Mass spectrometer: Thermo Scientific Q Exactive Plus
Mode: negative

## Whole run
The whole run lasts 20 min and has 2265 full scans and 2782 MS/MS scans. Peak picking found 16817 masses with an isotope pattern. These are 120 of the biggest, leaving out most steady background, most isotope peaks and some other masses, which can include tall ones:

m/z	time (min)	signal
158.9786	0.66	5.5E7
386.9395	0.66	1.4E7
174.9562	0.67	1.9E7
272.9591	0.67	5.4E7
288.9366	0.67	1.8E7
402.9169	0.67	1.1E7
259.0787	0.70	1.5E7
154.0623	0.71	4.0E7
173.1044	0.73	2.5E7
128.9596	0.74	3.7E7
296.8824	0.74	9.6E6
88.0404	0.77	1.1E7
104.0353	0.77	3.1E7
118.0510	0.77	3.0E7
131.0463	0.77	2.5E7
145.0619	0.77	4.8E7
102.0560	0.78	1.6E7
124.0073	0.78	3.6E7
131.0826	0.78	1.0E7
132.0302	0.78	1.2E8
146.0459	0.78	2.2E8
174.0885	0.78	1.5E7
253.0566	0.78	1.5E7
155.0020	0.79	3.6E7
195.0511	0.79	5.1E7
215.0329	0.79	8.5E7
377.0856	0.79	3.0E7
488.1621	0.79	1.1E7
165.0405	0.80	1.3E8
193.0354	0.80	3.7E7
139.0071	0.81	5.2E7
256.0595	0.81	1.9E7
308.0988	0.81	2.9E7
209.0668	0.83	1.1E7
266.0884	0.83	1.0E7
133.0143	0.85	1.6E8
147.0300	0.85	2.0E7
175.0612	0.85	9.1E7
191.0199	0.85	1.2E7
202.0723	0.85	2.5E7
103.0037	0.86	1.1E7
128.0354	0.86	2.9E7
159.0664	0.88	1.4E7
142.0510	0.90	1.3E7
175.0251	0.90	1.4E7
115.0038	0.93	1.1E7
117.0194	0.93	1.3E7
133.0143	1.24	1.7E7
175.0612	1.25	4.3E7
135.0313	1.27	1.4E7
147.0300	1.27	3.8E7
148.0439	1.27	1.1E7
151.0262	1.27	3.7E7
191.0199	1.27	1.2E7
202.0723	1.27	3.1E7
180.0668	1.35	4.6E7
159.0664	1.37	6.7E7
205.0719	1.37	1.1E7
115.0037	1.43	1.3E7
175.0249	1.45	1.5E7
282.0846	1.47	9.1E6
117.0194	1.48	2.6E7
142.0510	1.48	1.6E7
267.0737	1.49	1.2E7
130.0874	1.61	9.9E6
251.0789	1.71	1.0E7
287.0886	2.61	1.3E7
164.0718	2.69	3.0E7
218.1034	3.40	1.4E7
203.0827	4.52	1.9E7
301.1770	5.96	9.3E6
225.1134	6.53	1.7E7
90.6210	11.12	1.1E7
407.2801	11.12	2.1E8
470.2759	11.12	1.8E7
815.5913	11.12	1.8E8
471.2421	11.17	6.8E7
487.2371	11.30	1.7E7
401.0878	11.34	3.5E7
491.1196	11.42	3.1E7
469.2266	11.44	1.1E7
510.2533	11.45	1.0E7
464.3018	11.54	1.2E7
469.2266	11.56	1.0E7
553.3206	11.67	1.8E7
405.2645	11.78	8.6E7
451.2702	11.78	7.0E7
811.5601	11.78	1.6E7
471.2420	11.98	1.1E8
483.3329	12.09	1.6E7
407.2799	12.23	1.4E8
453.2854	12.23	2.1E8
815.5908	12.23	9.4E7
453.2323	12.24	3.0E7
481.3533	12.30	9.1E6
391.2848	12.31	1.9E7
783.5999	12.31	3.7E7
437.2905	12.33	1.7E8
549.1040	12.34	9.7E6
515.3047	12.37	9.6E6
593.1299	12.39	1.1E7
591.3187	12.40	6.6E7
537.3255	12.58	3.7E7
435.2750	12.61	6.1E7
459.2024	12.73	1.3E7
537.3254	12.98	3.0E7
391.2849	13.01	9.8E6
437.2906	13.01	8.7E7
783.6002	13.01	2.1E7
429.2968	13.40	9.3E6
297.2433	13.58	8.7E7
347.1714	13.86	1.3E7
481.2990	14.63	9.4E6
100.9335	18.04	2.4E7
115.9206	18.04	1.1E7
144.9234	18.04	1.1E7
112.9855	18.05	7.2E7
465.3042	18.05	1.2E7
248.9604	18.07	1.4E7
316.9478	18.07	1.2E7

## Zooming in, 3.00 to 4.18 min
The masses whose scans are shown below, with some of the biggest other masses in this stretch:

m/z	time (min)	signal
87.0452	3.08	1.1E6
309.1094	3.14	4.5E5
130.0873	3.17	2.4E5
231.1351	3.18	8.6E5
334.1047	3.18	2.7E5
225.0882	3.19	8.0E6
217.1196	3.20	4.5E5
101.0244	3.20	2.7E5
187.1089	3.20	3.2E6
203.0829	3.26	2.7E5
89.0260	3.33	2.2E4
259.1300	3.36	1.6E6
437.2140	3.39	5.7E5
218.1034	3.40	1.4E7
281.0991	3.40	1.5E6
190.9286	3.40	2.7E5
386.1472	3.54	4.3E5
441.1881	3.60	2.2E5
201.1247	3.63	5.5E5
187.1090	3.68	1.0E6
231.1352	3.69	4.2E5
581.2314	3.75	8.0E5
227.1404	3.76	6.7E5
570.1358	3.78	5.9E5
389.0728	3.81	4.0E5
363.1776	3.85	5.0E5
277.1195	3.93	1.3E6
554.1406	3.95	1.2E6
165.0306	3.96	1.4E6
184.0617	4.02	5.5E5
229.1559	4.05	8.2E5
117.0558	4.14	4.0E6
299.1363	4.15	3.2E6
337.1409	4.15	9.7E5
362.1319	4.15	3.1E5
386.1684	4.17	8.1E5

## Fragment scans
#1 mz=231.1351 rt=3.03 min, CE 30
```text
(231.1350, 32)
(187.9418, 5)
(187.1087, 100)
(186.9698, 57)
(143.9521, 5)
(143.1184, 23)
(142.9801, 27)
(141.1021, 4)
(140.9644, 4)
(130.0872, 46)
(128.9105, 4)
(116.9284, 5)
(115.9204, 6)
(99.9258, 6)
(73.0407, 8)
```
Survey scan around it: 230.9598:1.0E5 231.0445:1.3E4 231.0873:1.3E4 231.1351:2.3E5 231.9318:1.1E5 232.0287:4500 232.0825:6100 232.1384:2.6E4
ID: C10H19N2O4-; most likely C10H20N2O4 as [M-H]-. No structure assigned. Class: Carboxylic acids and derivatives.
Peak formulas, by exact mass: 231.1350 precursor | 187.1087 C8H15N2O3- loss of C2H4O | 143.1184 C7H15N2O- loss of C3H4O3 | 130.0872 C6H12NO2- | 73.0407 C2H5N2O-
Possible structures for C10H20N2O4 [M-H]- (probability): Threonylleucine, CC(C)CC(NC(=O)C(N)C(C)O)C(=O)O (0.11) | Thr-Ile, CCC(C)C(NC(=O)C(N)C(C)O)C(=O)O (0.05) | other (0.84)

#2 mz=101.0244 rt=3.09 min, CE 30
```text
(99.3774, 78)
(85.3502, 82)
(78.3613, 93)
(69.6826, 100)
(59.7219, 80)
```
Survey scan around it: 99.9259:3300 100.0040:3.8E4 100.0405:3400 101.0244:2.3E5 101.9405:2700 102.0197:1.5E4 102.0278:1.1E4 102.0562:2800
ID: Tentative composition C4H5O3-. A better scan would help confirm this. Much of the strong signal is not assigned to this ion.

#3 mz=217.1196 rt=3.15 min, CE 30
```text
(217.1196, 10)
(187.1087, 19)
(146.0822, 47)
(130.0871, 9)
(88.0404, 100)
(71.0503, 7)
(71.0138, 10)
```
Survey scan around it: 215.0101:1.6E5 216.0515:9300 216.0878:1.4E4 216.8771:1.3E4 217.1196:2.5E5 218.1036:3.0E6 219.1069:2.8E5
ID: C9H17N2O4-; most likely C9H18N2O4 as [M-H]-. No structure assigned. Class: Carboxylic acids and derivatives.
Peak formulas, by exact mass: 217.1196 precursor | 187.1087 C8H15N2O3- loss of CH2O | 146.0822 C6H12NO3- loss of C3H5NO | 130.0871 C6H12NO2- loss of C3H5NO2 | 88.0404 C3H6NO2- | 71.0503 C4H7O- | 71.0138 C3H3O2-
Possible structures for C9H18N2O4 [M-H]- (probability): Serylleucine, CC(C)CC(NC(=O)C(N)CO)C(=O)O (0.18) | Ser-Ile, CCC(C)C(NC(=O)C(N)CO)C(=O)O (0.11) | CCC(C)C(N)C(=O)OC(=O)C(N)CO (0.04) | other (0.67)

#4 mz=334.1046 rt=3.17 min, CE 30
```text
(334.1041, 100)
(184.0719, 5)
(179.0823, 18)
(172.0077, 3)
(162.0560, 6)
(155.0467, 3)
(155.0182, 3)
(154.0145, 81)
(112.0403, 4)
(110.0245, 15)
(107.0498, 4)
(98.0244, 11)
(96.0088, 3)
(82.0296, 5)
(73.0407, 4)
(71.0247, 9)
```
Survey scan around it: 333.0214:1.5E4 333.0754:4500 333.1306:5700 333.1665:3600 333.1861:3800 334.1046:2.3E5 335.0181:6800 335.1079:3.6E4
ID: Tentative composition C15H16N3O6-.
Peak formulas, by exact mass: 334.1041 precursor | 184.0719 C7H10N3O3- | 179.0823 C9H11N2O2- | 162.0560 C9H8NO2- | 155.0467 C6H7N2O3- | 154.0145 C6H4NO4- | 112.0403 C5H6NO2- | 110.0245 C5H4NO2- | 107.0498 C7H7O- | 98.0244 C4H4NO2- | 82.0296 C4H4NO- | 73.0407 C2H5N2O- | 71.0247 C2H3N2O-

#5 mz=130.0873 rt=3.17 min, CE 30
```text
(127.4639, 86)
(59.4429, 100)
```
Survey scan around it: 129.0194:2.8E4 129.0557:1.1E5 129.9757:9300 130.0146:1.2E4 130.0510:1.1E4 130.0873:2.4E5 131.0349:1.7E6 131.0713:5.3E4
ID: The ion is C6H12NO2-. A better scan would help confirm this. Much of the strong signal is not assigned to this ion.

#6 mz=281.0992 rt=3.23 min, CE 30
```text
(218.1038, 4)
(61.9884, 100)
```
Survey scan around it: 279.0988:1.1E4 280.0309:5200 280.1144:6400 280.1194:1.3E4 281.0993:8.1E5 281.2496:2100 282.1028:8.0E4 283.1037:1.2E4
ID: The ion is C9H17N2O8-.

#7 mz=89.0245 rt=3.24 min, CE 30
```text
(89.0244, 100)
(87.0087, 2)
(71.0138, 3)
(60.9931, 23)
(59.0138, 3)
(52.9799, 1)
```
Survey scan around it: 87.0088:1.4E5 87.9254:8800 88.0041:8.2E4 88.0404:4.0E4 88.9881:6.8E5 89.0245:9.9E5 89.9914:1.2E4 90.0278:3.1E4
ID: [M-H]- of C3H6O3; probably Dihydroxyacetone, O=C(CO)CO or a near isomer.
Peak formulas, by exact mass: 89.0244 precursor | 71.0138 C3H3O2- loss of H2O | 60.9931 CHO3- loss of C2H4 | 59.0138 C2H3O2- loss of CH2O
Possible structures for C3H6O3 [M-H]- (probability): Dihydroxyacetone, O=C(CO)CO (0.35) | Lactic acid, CC(O)C(=O)O (0.15) | 3-hydroxypropionic acid, O=C(O)CCO (0.07) | other (0.43)

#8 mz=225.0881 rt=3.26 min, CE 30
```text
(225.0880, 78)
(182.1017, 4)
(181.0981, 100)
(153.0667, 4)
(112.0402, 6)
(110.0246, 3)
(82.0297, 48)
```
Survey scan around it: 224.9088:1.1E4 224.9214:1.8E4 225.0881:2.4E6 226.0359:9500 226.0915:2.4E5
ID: [M-H]- of C10H14N2O4: PyroGlu-Pro, O=C1CCC(C(=O)N2CCCC2C(=O)O)N1, or an isomer much like it. Class: Carboxylic acids and derivatives.
Peak formulas, by exact mass: 225.0880 precursor | 181.0981 C9H13N2O2- loss of CO2 | 112.0402 C5H6NO2- | 82.0297 C4H4NO-
Possible structures for C10H14N2O4 [M-H]- (probability): PyroGlu-Pro, O=C1CCC(C(=O)N2CCCC2C(=O)O)N1 (0.43) | CC1NC(C(=O)N2CCCC2C(=O)O)=CO1 (0.05) | other (0.52)

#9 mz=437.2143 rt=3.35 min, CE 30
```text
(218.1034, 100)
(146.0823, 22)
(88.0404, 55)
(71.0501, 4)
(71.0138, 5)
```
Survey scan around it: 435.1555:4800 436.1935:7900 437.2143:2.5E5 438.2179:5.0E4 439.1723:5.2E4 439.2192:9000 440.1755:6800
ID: The ion is C18H33N2O10-. Class: Organooxygen compounds.
Peak formulas, by exact mass: 218.1034 C9H16NO5- | 146.0823 C6H12NO3- | 88.0404 C3H6NO2- | 71.0138 C3H3O2-

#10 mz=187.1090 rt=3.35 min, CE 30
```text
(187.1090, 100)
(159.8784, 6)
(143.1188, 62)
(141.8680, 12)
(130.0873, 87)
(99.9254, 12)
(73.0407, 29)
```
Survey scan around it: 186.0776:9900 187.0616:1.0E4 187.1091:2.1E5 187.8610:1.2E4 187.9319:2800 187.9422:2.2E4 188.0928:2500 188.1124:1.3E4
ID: [M-H]- of C8H16N2O3; a weak lead is Gly-Leu, CC(C)CC(NC(=O)CN)C(=O)O or something close to it. Class: Carboxylic acids and derivatives.
Peak formulas, by exact mass: 187.1090 precursor | 143.1188 C7H15N2O- loss of CO2 | 130.0873 C6H12NO2- loss of C2H3NO | 73.0407 C2H5N2O-

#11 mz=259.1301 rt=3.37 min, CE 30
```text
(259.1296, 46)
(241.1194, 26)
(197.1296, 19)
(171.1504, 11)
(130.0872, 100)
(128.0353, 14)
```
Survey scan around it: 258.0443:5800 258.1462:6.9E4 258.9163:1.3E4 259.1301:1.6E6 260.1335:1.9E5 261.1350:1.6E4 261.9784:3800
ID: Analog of 2-(3-carboxypropanoylamino)-3-methylpentanoic acid (CCC(C)C(N=C(O)CCC(=O)O)C(=O)O); mass difference +29.0265, +CH3N. So [M-H]- of C11H20N2O5. The link is tentative.
Peak formulas, by exact mass: 259.1296 precursor | 241.1194 C11H17N2O4- loss of H2O | 197.1296 C10H17N2O2- loss of CH2O3 | 171.1504 C9H19N2O- loss of C2O4 | 130.0872 C6H12NO2- | 128.0353 C5H6NO3-

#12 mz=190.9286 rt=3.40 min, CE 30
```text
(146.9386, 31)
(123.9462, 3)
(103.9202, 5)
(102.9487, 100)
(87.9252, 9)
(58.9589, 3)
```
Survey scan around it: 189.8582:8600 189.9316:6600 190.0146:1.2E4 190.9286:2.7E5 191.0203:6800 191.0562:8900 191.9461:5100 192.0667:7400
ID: Reads as inorganic or metal-containing ion.

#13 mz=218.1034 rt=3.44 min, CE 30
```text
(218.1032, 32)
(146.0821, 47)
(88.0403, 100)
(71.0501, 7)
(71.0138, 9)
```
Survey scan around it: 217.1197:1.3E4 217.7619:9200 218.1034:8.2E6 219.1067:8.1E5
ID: Putatively pantothenic acid (C9H17NO5, [M-H]-): CC(C)(CO)C(O)C(=O)NCCC(=O)O. Compound class: Organic oxygen compounds / Organooxygen compounds.
Peak formulas, by exact mass: 218.1032 precursor | 146.0821 C6H12NO3- (piece *NC(=O)C(O)C(C)(C)CO) | 88.0403 C3H6NO2- | 71.0501 C4H7O- (piece *C(C)(C)CO) | 71.0138 C3H3O2-

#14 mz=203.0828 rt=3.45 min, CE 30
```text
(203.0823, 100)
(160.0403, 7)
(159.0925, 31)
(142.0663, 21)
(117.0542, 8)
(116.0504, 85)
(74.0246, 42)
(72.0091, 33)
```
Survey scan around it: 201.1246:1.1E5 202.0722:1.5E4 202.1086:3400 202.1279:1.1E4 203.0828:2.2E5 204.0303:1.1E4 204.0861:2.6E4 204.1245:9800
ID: Level 2: Tryptophan | C11H12N2O2 | [M-H]- | NC(Cc1c[nH]c2ccccc12)C(=O)O. (Organoheterocyclic compounds > Indoles and derivatives).
Peak formulas, by exact mass: 203.0823 precursor | 159.0925 C10H11N2- loss of CO2 | 142.0663 C10H8N- loss of CH3NO2 | 116.0504 C8H6N- (piece *c1c[nH]c2ccccc12) | 74.0246 C2H4NO2- glycinate | 72.0091 C2H2NO2-

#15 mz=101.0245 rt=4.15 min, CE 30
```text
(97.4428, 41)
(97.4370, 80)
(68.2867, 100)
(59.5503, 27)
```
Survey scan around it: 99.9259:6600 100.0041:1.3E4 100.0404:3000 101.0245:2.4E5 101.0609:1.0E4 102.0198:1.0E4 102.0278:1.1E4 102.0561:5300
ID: Tentative composition C4H5O3-. Possibly formed in the source. Much of the strong signal is not assigned to this ion.

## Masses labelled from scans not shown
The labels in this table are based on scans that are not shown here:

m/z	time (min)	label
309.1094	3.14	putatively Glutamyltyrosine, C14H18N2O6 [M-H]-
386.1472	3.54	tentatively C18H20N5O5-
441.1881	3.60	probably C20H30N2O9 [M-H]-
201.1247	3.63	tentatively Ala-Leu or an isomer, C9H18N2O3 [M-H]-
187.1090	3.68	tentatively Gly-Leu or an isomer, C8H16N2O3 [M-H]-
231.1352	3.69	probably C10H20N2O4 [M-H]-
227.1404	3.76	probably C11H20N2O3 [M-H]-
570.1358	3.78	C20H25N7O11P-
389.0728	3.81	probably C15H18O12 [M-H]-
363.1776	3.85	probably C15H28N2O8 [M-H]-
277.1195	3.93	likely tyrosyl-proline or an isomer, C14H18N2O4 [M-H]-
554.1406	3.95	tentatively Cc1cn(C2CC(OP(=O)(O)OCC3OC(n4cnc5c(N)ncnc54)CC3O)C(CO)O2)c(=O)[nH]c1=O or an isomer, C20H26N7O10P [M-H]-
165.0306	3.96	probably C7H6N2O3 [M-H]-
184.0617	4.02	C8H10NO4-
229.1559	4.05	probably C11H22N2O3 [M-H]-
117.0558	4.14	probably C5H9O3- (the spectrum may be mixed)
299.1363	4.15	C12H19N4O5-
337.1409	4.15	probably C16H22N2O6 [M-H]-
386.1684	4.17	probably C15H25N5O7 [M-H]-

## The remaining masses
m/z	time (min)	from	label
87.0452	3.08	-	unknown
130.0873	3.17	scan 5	probably C6H12NO2- (the spectrum may be mixed)
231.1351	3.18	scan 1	probably C10H20N2O4 [M-H]-
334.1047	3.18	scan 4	tentatively C15H16N3O6-
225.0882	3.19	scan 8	PyroGlu-Pro or an isomer, C10H14N2O4 [M-H]-
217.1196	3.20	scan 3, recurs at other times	probably C9H18N2O4 [M-H]- (perhaps background, or a peak's tail)
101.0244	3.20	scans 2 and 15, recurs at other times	tentatively C4H5O3- (the spectrum may be mixed) (perhaps background, or a peak's tail)
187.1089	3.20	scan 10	tentatively Gly-Leu or an isomer, C8H16N2O3 [M-H]-
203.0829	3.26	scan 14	putatively Tryptophan, C11H12N2O2 [M-H]-
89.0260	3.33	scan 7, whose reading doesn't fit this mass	unknown
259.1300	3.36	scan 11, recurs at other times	probably C11H20N2O5 [M-H]- (perhaps background, or a peak's tail)
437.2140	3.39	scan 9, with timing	probably [2M-H]- of the molecule that gives 218.1034 (putatively pantothenic acid)
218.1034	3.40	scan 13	putatively pantothenic acid, C9H17NO5 [M-H]-
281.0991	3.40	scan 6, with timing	probably [M+NO3]- of the molecule that gives 218.1034 (putatively pantothenic acid)
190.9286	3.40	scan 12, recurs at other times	probably an inorganic or metal-containing ion (perhaps background, or a peak's tail)
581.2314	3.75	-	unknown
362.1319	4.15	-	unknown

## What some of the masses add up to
- At 3.40 min, 3 masses probably come from one molecule, putatively pantothenic acid (C9H17NO5): 218.1034 [M-H]-, 281.0991 [M+NO3]- and 437.2140 [2M-H]-.